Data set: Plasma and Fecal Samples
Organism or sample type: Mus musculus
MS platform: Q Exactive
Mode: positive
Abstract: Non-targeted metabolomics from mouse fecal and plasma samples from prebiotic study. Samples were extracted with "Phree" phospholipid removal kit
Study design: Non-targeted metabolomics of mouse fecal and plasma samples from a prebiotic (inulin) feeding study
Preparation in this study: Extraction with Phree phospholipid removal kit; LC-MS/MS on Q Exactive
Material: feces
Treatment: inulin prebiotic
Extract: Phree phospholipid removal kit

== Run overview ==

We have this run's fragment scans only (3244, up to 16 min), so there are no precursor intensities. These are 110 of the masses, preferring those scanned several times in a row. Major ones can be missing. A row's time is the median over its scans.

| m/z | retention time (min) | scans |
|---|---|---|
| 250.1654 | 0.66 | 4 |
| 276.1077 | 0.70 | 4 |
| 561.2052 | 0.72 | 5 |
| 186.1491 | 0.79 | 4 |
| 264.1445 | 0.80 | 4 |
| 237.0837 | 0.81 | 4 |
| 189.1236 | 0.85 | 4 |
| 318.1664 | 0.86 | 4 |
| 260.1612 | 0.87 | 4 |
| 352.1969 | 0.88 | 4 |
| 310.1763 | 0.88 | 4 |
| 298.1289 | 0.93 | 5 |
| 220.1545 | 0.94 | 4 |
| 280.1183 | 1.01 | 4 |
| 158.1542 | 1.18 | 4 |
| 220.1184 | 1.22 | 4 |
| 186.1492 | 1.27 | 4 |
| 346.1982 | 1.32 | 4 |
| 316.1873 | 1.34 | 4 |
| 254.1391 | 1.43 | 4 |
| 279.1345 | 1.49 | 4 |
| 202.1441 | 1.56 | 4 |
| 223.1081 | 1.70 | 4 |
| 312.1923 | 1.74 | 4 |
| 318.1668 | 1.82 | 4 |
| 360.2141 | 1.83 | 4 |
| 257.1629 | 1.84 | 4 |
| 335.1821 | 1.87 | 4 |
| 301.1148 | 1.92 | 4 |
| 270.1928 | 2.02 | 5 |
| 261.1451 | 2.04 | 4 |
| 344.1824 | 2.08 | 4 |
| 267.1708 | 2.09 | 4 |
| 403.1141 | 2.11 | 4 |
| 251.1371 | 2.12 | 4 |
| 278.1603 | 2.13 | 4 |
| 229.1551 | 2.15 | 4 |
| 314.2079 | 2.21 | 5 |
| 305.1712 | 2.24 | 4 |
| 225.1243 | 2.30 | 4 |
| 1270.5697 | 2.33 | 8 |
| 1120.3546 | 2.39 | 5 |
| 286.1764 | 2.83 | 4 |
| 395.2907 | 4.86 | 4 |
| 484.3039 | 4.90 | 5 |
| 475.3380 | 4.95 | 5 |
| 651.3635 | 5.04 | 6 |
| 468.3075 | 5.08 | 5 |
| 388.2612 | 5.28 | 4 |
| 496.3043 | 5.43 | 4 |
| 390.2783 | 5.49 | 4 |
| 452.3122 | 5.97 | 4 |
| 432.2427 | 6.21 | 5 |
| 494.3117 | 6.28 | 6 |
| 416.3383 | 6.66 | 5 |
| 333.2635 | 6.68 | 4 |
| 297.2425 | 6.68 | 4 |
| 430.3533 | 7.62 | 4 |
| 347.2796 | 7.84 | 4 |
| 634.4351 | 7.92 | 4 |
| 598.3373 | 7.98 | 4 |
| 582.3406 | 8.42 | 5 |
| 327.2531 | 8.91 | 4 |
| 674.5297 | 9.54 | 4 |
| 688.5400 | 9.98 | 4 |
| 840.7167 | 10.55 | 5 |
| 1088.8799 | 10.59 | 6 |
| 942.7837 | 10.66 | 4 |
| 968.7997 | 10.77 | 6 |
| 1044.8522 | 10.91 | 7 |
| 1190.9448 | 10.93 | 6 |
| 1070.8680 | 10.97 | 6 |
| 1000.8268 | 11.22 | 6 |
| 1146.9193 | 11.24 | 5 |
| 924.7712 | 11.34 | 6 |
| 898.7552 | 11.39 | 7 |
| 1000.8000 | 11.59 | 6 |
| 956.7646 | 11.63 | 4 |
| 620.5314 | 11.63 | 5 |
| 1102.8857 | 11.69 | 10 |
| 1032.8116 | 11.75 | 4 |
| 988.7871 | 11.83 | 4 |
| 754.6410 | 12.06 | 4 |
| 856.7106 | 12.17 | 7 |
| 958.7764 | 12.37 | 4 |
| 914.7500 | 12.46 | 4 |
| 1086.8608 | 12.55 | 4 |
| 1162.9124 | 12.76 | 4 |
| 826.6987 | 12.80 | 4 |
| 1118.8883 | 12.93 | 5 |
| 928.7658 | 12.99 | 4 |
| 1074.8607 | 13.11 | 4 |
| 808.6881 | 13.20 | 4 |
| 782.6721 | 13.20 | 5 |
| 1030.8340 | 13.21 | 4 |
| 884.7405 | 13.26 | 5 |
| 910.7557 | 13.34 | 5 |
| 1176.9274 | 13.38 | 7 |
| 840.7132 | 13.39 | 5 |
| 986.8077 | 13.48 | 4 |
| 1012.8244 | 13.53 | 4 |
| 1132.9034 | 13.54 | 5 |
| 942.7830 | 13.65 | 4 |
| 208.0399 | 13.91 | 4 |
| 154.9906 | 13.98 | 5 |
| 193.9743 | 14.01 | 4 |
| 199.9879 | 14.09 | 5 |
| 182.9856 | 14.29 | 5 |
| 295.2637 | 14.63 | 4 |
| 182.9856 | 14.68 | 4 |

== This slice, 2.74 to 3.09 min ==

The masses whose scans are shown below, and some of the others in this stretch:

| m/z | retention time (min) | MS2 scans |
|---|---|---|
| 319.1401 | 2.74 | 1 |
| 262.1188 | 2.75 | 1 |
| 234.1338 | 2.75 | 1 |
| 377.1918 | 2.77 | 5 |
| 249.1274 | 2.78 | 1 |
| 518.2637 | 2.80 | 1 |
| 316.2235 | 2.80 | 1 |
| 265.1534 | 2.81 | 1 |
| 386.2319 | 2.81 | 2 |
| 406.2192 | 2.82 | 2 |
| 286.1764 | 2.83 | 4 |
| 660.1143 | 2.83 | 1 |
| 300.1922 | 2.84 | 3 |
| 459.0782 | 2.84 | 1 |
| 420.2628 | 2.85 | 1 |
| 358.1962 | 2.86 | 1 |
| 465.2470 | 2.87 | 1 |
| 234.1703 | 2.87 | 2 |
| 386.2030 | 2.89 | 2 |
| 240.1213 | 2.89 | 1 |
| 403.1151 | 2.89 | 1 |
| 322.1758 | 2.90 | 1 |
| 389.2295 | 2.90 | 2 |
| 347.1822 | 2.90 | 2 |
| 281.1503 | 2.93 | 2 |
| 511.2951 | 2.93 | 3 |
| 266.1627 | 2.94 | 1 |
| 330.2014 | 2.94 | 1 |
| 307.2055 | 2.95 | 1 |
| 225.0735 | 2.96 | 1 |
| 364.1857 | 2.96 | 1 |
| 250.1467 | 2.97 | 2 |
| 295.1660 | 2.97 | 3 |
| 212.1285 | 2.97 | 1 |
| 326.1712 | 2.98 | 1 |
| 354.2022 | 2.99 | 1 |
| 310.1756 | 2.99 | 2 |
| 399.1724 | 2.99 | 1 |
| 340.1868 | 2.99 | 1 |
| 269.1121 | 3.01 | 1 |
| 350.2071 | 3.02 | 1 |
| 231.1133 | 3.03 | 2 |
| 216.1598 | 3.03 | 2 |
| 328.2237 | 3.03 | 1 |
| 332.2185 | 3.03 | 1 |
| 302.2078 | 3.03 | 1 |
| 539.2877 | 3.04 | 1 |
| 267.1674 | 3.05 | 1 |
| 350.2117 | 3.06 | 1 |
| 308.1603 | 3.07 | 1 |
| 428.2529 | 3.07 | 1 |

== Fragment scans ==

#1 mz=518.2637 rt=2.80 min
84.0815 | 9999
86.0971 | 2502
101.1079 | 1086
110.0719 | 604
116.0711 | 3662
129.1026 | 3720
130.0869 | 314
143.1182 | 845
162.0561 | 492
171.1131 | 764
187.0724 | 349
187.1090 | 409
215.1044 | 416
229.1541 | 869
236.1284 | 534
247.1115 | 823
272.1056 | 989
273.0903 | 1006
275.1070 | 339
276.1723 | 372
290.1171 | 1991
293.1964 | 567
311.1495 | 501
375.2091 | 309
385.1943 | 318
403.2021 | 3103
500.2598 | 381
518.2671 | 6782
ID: Low-mass fragments fit 171.1131 C8H15N2O2+, 143.1182 C7H15N2O+, 129.1026 C6H13N2O+, 116.0711 C5H10NO2+, 101.1079 C5H13N2+, 86.0971 C5H12N+, 84.0815 C5H10N+. Commonly read as 86.0971 (leucine or isoleucine immonium), 84.0815 (lysine or pipecolate immonium), though other structures fit.

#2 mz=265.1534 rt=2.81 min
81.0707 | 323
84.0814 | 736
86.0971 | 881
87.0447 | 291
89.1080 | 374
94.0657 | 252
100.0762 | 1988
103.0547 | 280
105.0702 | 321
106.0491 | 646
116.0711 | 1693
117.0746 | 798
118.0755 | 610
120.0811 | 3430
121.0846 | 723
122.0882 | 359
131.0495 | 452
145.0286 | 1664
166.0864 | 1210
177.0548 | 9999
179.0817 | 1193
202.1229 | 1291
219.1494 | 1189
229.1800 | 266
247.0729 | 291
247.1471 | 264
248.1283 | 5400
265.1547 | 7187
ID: [M+H]+ of C14H20N2O3; best candidate, uncertain: 2-(5-aminopentanoylamino)-3-phenylpropanoic acid, NCCCCC(=O)NC(Cc1ccccc1)C(=O)O.
Ranked candidates for C14H20N2O3 [M+H]+:
  2-(5-aminopentanoylamino)-3-phenylpropanoic acid, NCCCCC(=O)NC(Cc1ccccc1)C(=O)O 0.52
  none of these 0.48
Peak formulas, by exact mass:
  m/z 84.0814 C5H10N+
  m/z 86.0971 C5H12N+
  m/z 100.0762 C5H10NO+
  m/z 106.0491 C3H8NO3+
  m/z 116.0711 C5H10NO2+
  m/z 120.0811 C8H10N+
  m/z 131.0495 C9H7O+
  m/z 145.0286 C9H5O2+
  m/z 166.0864 C9H12NO2+
  m/z 177.0548 C10H9O3+
  m/z 179.0817 C9H11N2O2+
  m/z 202.1229 C13H16NO+
  m/z 219.1494 C13H19N2O+
  m/z 248.1283 C14H18NO3+
  m/z 265.1547 C14H21N2O3+ (precursor)

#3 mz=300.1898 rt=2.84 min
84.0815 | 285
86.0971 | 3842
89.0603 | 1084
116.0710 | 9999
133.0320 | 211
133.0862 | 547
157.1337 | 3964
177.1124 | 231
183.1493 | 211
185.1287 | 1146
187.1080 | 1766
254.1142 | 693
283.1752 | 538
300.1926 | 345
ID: Low-mass fragments fit 133.0862 C6H13O3+, 116.0710 C5H10NO2+, 89.0603 C4H9O2+, 86.0971 C5H12N+. Commonly read as 86.0971 (leucine or isoleucine immonium), though other structures fit.

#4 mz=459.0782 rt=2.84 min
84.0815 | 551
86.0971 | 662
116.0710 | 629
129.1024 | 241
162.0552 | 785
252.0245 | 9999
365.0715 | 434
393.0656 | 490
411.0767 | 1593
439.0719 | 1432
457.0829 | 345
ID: Losses from the precursor: HF to 439.0719, CH4S to 411.0767. Low-mass fragments fit 116.0710 C5H10NO2+, 86.0971 C5H12N+, 84.0815 C5H10N+.

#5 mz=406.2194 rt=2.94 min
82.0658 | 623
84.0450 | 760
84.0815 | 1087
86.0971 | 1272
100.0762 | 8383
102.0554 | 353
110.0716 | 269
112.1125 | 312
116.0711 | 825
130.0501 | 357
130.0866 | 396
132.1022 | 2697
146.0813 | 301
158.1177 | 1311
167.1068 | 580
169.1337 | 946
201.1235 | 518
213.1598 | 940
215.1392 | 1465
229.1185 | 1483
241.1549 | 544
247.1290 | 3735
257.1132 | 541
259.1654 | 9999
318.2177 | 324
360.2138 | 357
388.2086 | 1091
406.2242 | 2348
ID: C17H32N3O8+; most likely C17H31N3O8 as [M+H]+. No structure assigned.
Peak formulas, by exact mass:
  m/z 82.0658 C5H8N+
  m/z 84.0450 C4H6NO+
  m/z 84.0815 C5H10N+
  m/z 86.0971 C5H12N+
  m/z 100.0762 C5H10NO+
  m/z 116.0711 C5H10NO2+
  m/z 132.1022 C6H14NO2+
  m/z 158.1177 C8H16NO2+
  m/z 167.1068 C10H15O2+
  m/z 169.1337 C9H17N2O+
  m/z 201.1235 C9H17N2O3+
  m/z 213.1598 C11H21N2O2+
  m/z 215.1392 C10H19N2O3+
  m/z 229.1185 C10H17N2O4+
  m/z 241.1549 C12H21N2O3+
  m/z 247.1290 C10H19N2O5+
  m/z 257.1132 C11H17N2O5+
  m/z 259.1654 C12H23N2O4+
  m/z 388.2086 C17H30N3O7+
  m/z 406.2242 C17H32N3O8+ (precursor)

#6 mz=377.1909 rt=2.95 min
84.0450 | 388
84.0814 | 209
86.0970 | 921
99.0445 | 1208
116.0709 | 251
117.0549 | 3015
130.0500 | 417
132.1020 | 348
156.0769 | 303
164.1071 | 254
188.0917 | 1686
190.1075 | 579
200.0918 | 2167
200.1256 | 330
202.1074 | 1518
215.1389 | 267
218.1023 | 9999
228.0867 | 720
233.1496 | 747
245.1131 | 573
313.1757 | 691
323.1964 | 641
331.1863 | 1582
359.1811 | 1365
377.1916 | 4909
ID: C16H29N2O8+; most likely C16H28N2O8 as [M+H]+. No structure assigned. Class: Carboxylic acids and derivatives.
Peak formulas, by exact mass:
  m/z 86.0970 C5H12N+
  m/z 99.0445 C5H7O2+
  m/z 117.0549 C5H9O3+
  m/z 130.0500 C5H8NO3+
  m/z 188.0917 C8H14NO4+
  m/z 190.1075 C8H16NO4+
  m/z 200.0918 C9H14NO4+
  m/z 202.1074 C9H16NO4+
  m/z 218.1023 C9H16NO5+
  m/z 228.0867 C10H14NO5+
  m/z 233.1496 C10H21N2O4+
  m/z 245.1131 C10H17N2O5+
  m/z 313.1757 C15H25N2O5+
  m/z 331.1863 C15H27N2O6+
  m/z 359.1811 C16H27N2O7+
  m/z 377.1916 C16H29N2O8+ (precursor)

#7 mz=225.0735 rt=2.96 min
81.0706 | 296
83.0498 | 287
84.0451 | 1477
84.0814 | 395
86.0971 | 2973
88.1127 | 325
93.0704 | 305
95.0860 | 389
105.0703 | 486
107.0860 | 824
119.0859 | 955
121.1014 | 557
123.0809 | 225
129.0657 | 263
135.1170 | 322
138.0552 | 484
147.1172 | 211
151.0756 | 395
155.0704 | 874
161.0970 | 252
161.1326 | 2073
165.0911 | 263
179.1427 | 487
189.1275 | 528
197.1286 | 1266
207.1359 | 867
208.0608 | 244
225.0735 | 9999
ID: Low-mass fragments fit 129.0657 C5H9N2O2+, 123.0809 C8H11O+, 95.0860 C7H11+, 93.0704 C7H9+, 84.0451 C4H6NO+, 83.0498 C5H7O+, 81.0706 C6H9+. Commonly read as 84.0451 (glutamate or glutamine fragment), though other structures fit.

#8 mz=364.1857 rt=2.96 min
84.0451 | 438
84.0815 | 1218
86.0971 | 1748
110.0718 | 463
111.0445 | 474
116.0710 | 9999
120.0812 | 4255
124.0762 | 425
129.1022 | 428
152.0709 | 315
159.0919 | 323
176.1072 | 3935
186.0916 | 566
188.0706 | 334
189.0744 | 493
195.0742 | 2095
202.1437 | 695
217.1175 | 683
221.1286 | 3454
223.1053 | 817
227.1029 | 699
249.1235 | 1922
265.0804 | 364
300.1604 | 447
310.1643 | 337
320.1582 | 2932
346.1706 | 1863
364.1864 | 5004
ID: Tentative composition C16H27N3NaO5+. Another ion of the same compound would help confirm this.
Peak formulas, by exact mass:
  m/z 84.0451 C4H6NO+
  m/z 84.0815 C5H10N+
  m/z 86.0971 C5H12N+
  m/z 110.0718 C5H8N3+
  m/z 111.0445 C6H7O2+
  m/z 116.0710 C5H10NO2+
  m/z 120.0812 C8H10N+
  m/z 124.0762 C7H10NO+
  m/z 129.1022 C6H13N2O+
  m/z 176.1072 C11H14NO+
  m/z 186.0916 C12H12NO+
  m/z 189.0744 C6H14NaO5+
  m/z 195.0742 C7H12N2NaO3+
  m/z 202.1437 C10H20NO3+
  m/z 221.1286 C12H17N2O2+
  m/z 223.1053 C9H16N2NaO3+
  m/z 227.1029 C10H15N2O4+
  m/z 249.1235 C13H17N2O3+
  m/z 320.1582 C14H23N3NaO4+
  m/z 364.1864 C16H27N3NaO5+ (precursor)

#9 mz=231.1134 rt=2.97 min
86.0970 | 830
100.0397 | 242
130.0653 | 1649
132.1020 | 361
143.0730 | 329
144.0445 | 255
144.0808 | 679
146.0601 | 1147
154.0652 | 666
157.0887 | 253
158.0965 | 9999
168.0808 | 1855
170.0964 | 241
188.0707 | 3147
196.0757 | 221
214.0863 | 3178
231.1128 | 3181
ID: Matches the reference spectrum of Tetrahydroharman-3-carboxylic acid. Formula C13H14N2O2, ion [M+H]+, structure CC1NC(C(=O)O)Cc2c1[nH]c1ccccc21.
Peak formulas, by exact mass:
  m/z 130.0653 C9H8N+ indolylmethyl (quinolinium)
  m/z 144.0808 C10H10N+
  m/z 146.0601 C9H8NO+
  m/z 154.0652 C11H8N+
  m/z 158.0965 C11H12N+
  m/z 168.0808 C12H10N+
  m/z 170.0964 C12H12N+
  m/z 188.0707 C11H10NO2+
  m/z 196.0757 C13H10NO+
  m/z 214.0863 C13H12NO2+
  m/z 231.1128 C13H15N2O2+ (precursor)

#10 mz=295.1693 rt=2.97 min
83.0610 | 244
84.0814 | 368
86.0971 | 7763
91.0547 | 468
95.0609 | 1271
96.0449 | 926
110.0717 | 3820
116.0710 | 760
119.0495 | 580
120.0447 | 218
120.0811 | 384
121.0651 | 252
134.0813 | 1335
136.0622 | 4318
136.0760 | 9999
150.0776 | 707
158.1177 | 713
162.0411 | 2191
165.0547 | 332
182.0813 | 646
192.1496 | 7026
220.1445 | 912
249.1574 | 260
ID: Low-mass fragments fit 150.0776 C6H8N5+, 136.0622 C5H6N5+, 134.0813 C5H12NO3+, 116.0710 C5H10NO2+, 110.0717 C5H8N3+, 95.0609 C5H7N2+, 86.0971 C5H12N+. Commonly read as 136.0622 (protonated adenine), 110.0717 (histidine immonium), 86.0971 (leucine or isoleucine immonium), though other structures fit.

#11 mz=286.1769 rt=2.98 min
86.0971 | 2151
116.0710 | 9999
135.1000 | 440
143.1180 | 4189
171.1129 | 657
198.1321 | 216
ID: C13H24N3O4+; most likely C13H23N3O4 as [M+H]+. No structure assigned.
Ranked candidates for C13H23N3O4 [M+H]+:
  Gly-Leu-Pro, CC(C)CC(NC(=O)CN)C(=O)N1CCCC1C(=O)O 0.14
  Ala-Val-Pro, CC(N)C(=O)NC(C(=O)N1CCCC1C(=O)O)C(C)C 0.09
  Gly-Ile-Pro, CCC(C)C(NC(=O)CN)C(=O)N1CCCC1C(=O)O 0.06
  CC(C)CC(N)C(=O)NCC(=O)N1CCCC1C(=O)O 0.06
  Val-Ala-Pro, CC(NC(=O)C(N)C(C)C)C(=O)N1CCCC1C(=O)O 0.03
  none of these 0.62
Peak formulas, by exact mass:
  m/z 86.0971 C5H12N+
  m/z 116.0710 C5H10NO2+
  m/z 143.1180 C7H15N2O+
  m/z 171.1129 C8H15N2O2+

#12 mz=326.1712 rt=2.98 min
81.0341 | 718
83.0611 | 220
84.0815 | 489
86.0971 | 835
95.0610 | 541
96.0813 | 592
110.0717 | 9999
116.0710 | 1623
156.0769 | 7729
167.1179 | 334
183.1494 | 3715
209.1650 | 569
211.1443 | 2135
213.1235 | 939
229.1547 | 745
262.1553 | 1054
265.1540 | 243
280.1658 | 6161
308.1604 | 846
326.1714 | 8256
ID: C15H24N3O5+; most likely C15H23N3O5 as [M+H]+. No structure assigned. Class: Carboxylic acids and derivatives.
Ranked candidates for C15H23N3O5 [M+H]+:
  O=C(O)CCCCCCCC(=O)NC(Cc1cnc[nH]1)C(=O)O (in silico) 0.19
  none of these 0.81
Peak formulas, by exact mass:
  m/z 81.0341 C5H5O+
  m/z 84.0815 C5H10N+
  m/z 86.0971 C5H12N+
  m/z 95.0610 C5H7N2+
  m/z 96.0813 C6H10N+
  m/z 110.0717 C5H8N3+
  m/z 116.0710 C5H10NO2+
  m/z 156.0769 C6H10N3O2+
  m/z 183.1494 C10H19N2O+
  m/z 209.1650 C12H21N2O+
  m/z 211.1443 C11H19N2O2+
  m/z 213.1235 C10H17N2O3+
  m/z 229.1547 C11H21N2O3+
  m/z 262.1553 C14H20N3O2+
  m/z 280.1658 C14H22N3O3+
  m/z 308.1604 C15H22N3O4+
  m/z 326.1714 C15H24N3O5+ (precursor)

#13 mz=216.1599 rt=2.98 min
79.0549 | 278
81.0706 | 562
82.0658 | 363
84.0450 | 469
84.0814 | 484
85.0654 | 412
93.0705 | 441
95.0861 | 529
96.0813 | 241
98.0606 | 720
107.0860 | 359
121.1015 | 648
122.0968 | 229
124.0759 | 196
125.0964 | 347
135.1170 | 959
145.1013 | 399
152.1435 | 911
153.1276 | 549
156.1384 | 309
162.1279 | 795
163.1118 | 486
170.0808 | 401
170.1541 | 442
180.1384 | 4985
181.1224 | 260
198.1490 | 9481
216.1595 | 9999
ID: Ion formula C11H22NO3+; adduct and structure open.
Peak formulas, by exact mass:
  m/z 81.0706 C6H9+
  m/z 84.0450 C4H6NO+
  m/z 84.0814 C5H10N+
  m/z 85.0654 C5H9O+
  m/z 93.0705 C7H9+
  m/z 95.0861 C7H11+
  m/z 98.0606 C5H8NO+
  m/z 121.1015 C9H13+
  m/z 135.1170 C10H15+
  m/z 145.1013 C11H13+
  m/z 152.1435 C10H18N+
  m/z 153.1276 C10H17O+
  m/z 162.1279 C11H16N+
  m/z 163.1118 C11H15O+
  m/z 170.1541 C10H20NO+
  m/z 180.1384 C11H18NO+
  m/z 198.1490 C11H20NO2+
  m/z 216.1595 C11H22NO3+ (precursor)

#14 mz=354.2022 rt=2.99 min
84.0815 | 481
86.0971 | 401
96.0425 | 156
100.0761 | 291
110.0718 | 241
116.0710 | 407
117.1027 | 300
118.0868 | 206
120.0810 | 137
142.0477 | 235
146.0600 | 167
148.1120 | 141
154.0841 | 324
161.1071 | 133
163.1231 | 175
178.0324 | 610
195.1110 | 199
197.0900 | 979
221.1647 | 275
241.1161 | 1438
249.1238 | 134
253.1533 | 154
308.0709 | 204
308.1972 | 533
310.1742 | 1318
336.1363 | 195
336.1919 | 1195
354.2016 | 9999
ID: Tentative composition C15H29N3NaO5+.
Peak formulas, by exact mass:
  m/z 84.0815 C5H10N+
  m/z 86.0971 C5H12N+
  m/z 96.0425 C3H7NNaO+
  m/z 100.0761 C5H10NO+
  m/z 110.0718 C5H8N3+
  m/z 116.0710 C5H10NO2+
  m/z 117.1027 C5H13N2O+
  m/z 118.0868 C5H12NO2+
  m/z 120.0810 C8H10N+
  m/z 142.0477 C4H9NNaO3+
  m/z 146.0600 C9H8NO+
  m/z 148.1120 C10H14N+
  m/z 154.0841 C6H13NNaO2+
  m/z 161.1071 C10H13N2+
  m/z 163.1231 C10H15N2+
  m/z 195.1110 C8H16N2NaO2+
  m/z 197.0900 C7H14N2NaO3+
  m/z 221.1647 C13H21N2O+
  m/z 241.1161 C9H18N2NaO4+
  m/z 249.1238 C13H17N2O3+
  m/z 253.1533 C11H22N2NaO3+
  m/z 310.1742 C13H25N3NaO4+
  m/z 354.2016 C15H29N3NaO5+ (precursor)

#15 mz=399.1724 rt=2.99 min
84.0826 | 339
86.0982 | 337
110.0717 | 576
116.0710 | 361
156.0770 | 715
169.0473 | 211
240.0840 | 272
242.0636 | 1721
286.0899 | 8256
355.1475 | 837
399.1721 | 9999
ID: Low-mass fragments fit 156.0770 C6H10N3O2+, 110.0717 C5H8N3+.

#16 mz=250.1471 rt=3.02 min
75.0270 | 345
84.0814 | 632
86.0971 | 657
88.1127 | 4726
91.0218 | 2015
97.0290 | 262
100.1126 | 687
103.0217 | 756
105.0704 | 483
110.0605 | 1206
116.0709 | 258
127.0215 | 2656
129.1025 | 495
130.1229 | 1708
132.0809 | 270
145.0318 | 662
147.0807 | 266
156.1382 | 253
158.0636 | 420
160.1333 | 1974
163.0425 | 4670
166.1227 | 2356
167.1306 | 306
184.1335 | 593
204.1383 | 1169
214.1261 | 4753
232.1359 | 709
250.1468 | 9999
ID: Ion C11H24NO3S+; neutral C11H23NO3S, RDBE 1; structure open.
Peak formulas, by exact mass:
  m/z 75.0270 C3H7S+
  m/z 84.0814 C5H10N+
  m/z 86.0971 C5H12N+
  m/z 88.1127 C5H14N+
  m/z 91.0218 C3H7OS+
  m/z 97.0290 C5H5O2+
  m/z 100.1126 C6H14N+
  m/z 103.0217 C4H7OS+
  m/z 105.0704 C8H9+
  m/z 110.0605 C6H8NO+
  m/z 116.0709 C5H10NO2+
  m/z 127.0215 C6H7OS+
  m/z 130.1229 C7H16NO+
  m/z 132.0809 C9H10N+
  m/z 156.1382 C9H18NO+
  m/z 160.1333 C8H18NO2+
  m/z 163.0425 C6H11O3S+
  m/z 166.1227 C10H16NO+
  m/z 184.1335 C10H18NO2+
  m/z 214.1261 C11H20NOS+
  m/z 250.1468 C11H24NO3S+ (precursor)

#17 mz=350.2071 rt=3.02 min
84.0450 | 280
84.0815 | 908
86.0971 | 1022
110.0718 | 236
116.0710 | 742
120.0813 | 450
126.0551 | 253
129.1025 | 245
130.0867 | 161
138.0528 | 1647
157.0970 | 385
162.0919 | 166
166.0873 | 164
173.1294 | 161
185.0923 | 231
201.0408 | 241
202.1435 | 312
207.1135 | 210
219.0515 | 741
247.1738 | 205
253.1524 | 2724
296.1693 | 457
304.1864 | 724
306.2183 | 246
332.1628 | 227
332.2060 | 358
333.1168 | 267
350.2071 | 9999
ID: Tentative composition C16H29N3NaO4+. This scan alone may not settle the call.
Ranked candidates for C16H29N3O4 [M+Na]+:
  Val-Leu-Pro, CC(C)CC(NC(=O)C(N)C(C)C)C(=O)N1CCCC1C(=O)O 0.12
  Val-Ile-Pro, CCC(C)C(NC(=O)C(N)C(C)C)C(=O)N1CCCC1C(=O)O 0.08
  none of these 0.80
Peak formulas, by exact mass:
  m/z 84.0450 C4H6NO+
  m/z 84.0815 C5H10N+
  m/z 86.0971 C5H12N+
  m/z 110.0718 C5H8N3+
  m/z 116.0710 C5H10NO2+
  m/z 120.0813 C8H10N+
  m/z 126.0551 C6H8NO2+
  m/z 129.1025 C6H13N2O+
  m/z 130.0867 C6H12NO2+
  m/z 138.0528 C5H9NNaO2+
  m/z 157.0970 C7H13N2O2+
  m/z 162.0919 C10H12NO+
  m/z 166.0873 C9H12NO2+
  m/z 173.1294 C8H17N2O2+
  m/z 185.0923 C8H13N2O3+
  m/z 202.1435 C10H20NO3+
  m/z 207.1135 C11H15N2O2+
  m/z 253.1524 C11H22N2NaO3+
  m/z 350.2071 C16H29N3NaO4+ (precursor)

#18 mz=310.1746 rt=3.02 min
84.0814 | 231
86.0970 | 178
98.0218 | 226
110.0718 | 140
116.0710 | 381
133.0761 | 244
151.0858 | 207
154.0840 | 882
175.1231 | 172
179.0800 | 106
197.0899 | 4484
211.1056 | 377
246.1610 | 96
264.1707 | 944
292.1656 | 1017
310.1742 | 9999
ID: C13H25N3NaO4+; most likely C13H25N3O4 as [M+Na]+. No structure assigned.
Peak formulas, by exact mass:
  m/z 84.0814 C5H10N+
  m/z 98.0218 C2H5NNaO2+
  m/z 116.0710 C5H10NO2+
  m/z 133.0761 C8H9N2+
  m/z 154.0840 C6H13NNaO2+
  m/z 197.0899 C7H14N2NaO3+
  m/z 211.1056 C8H16N2NaO3+
  m/z 310.1742 C13H25N3NaO4+ (precursor)

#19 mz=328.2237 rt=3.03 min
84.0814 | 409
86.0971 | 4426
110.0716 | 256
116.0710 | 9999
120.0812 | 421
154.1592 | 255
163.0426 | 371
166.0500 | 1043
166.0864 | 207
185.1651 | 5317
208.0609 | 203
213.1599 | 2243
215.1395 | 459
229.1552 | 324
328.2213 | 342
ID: C16H30N3O4+; most likely C16H29N3O4 as [M+H]+. No structure assigned.
Ranked candidates for C16H29N3O4 [M+H]+:
  Val-Leu-Pro, CC(C)CC(NC(=O)C(N)C(C)C)C(=O)N1CCCC1C(=O)O 0.04
  Leu-Val-Pro, CC(C)CC(N)C(=O)NC(C(=O)N1CCCC1C(=O)O)C(C)C 0.04
  Val-Ile-Pro, CCC(C)C(NC(=O)C(N)C(C)C)C(=O)N1CCCC1C(=O)O 0.03
  Ile-Val-Pro, CCC(C)C(N)C(=O)NC(C(=O)N1CCCC1C(=O)O)C(C)C 0.03
  none of these 0.86
Peak formulas, by exact mass:
  m/z 84.0814 C5H10N+
  m/z 86.0971 C5H12N+
  m/z 116.0710 C5H10NO2+
  m/z 120.0812 C8H10N+
  m/z 166.0500 C8H8NO3+
  m/z 185.1651 C10H21N2O+
  m/z 213.1599 C11H21N2O2+
  m/z 215.1395 C10H19N2O3+
  m/z 328.2213 C16H30N3O4+ (precursor)

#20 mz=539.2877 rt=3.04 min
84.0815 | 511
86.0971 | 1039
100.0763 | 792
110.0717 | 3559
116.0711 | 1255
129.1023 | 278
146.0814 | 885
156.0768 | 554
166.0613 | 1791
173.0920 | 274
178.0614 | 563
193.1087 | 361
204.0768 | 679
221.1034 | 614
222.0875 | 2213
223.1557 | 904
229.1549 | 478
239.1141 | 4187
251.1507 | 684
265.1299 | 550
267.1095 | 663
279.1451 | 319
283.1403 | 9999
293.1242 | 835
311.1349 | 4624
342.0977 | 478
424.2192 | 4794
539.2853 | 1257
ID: Low-mass fragments fit 156.0768 C6H10N3O2+, 146.0814 C6H12NO3+, 116.0711 C5H10NO2+, 100.0763 C5H10NO+, 86.0971 C5H12N+, 84.0815 C5H10N+.

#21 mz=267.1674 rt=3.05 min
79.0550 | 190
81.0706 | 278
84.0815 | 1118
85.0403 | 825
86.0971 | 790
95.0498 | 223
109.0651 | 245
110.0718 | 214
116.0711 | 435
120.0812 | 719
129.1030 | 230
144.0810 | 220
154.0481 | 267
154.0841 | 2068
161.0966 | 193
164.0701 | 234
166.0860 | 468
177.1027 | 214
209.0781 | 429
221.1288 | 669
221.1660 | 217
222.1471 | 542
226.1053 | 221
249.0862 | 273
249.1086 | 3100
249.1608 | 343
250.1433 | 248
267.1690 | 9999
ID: C12H24N2NaO3+; most likely C12H24N2O3 as [M+Na]+. No structure assigned.
Ranked candidates for C12H24N2O3 [M+Na]+:
  Leucylleucine, CC(C)CC(N)C(=O)NC(CC(C)C)C(=O)O 0.09
  H-Ile-Leu-OH, CCC(C)C(N)C(=O)NC(CC(C)C)C(=O)O 0.06
  none of these 0.85
Peak formulas, by exact mass:
  m/z 79.0550 C6H7+
  m/z 81.0706 C6H9+
  m/z 84.0815 C5H10N+
  m/z 85.0403 C3H5N2O+
  m/z 86.0971 C5H12N+
  m/z 95.0498 C6H7O+
  m/z 109.0651 C7H9O+
  m/z 116.0711 C5H10NO2+
  m/z 120.0812 C8H10N+
  m/z 129.1030 C6H13N2O+
  m/z 144.0810 C10H10N+
  m/z 154.0481 C5H9NNaO3+
  m/z 154.0841 C6H13NNaO2+
  m/z 161.0966 C11H13O+
  m/z 166.0860 C9H12NO2+
  m/z 222.1471 C11H21NNaO2+
  m/z 267.1690 C12H24N2NaO3+ (precursor)

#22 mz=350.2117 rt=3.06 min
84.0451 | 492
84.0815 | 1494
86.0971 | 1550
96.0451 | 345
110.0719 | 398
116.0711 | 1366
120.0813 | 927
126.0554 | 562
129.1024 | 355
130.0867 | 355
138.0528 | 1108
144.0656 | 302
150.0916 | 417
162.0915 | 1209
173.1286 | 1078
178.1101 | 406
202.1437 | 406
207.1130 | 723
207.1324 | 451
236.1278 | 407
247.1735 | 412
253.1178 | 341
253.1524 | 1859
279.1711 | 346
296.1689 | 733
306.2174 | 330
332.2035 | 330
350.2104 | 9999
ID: Low-mass fragments fit 150.0916 C9H12NO+, 144.0656 C6H10NO3+, 130.0867 C6H12NO2+, 129.1024 C6H13N2O+, 126.0554 C6H8NO2+, 120.0813 C8H10N+, 116.0711 C5H10NO2+, 96.0451 C5H6NO+, 86.0971 C5H12N+, 84.0815 C5H10N+, 84.0451 C4H6NO+. Commonly read as 120.0813 (phenylalanine immonium), 86.0971 (leucine or isoleucine immonium), 84.0815 (lysine or pipecolate immonium), though other structures fit.

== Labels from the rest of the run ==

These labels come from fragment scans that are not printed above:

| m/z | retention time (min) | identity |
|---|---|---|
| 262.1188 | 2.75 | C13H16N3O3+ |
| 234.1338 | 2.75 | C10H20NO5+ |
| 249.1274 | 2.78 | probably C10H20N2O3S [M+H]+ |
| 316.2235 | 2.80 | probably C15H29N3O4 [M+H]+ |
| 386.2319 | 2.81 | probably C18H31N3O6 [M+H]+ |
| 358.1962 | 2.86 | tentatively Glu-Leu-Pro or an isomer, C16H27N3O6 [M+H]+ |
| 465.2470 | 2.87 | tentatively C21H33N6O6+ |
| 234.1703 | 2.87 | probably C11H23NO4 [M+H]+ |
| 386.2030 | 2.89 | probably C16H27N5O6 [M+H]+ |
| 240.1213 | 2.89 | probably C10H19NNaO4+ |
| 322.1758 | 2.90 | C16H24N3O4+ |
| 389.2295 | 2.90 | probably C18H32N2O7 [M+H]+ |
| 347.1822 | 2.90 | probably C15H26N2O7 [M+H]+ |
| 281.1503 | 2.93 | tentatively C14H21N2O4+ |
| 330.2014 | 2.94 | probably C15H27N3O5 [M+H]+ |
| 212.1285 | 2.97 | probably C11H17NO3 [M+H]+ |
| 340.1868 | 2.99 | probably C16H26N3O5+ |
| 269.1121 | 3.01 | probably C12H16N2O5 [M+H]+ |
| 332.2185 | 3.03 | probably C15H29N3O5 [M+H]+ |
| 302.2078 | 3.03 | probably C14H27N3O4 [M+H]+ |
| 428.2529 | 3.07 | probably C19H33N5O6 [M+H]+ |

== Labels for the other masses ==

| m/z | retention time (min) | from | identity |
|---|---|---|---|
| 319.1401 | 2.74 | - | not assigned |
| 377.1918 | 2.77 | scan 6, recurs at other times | probably C16H28N2O8 [M+H]+ (perhaps background, or a peak's tail) |
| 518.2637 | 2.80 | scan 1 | not assigned |
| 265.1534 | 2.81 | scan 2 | tentatively 2-(5-aminopentanoylamino)-3-phenylpropanoic acid, C14H20N2O3 [M+H]+ |
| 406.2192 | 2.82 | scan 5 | probably C17H31N3O8 [M+H]+ |
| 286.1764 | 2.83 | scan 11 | probably C13H23N3O4 [M+H]+ |
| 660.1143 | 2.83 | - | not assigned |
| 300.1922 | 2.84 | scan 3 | not assigned |
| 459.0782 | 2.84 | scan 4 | not assigned |
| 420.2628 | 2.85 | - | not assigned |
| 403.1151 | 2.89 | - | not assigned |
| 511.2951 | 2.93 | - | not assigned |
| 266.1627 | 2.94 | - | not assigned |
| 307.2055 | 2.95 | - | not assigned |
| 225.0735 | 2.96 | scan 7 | not assigned |
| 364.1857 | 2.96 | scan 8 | tentatively C16H27N3NaO5+ |
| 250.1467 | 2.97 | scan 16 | C11H24NO3S+ |
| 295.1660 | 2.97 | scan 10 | not assigned |
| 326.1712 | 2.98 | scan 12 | probably C15H23N3O5 [M+H]+ |
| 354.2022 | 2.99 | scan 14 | tentatively C15H29N3NaO5+ |
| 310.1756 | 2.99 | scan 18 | probably C13H25N3O4 [M+Na]+ |
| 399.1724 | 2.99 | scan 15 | not assigned |
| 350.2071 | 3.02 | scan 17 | tentatively C16H29N3NaO4+ |
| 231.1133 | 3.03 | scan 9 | putatively Tetrahydroharman-3-carboxylic acid, C13H14N2O2 [M+H]+ |
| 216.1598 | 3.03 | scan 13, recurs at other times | C11H22NO3+ (perhaps background, or a peak's tail) |
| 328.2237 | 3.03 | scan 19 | probably C16H29N3O4 [M+H]+ |
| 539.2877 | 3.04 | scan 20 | not assigned |
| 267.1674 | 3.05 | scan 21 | probably C12H24N2O3 [M+Na]+ |
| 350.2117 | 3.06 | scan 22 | not assigned |
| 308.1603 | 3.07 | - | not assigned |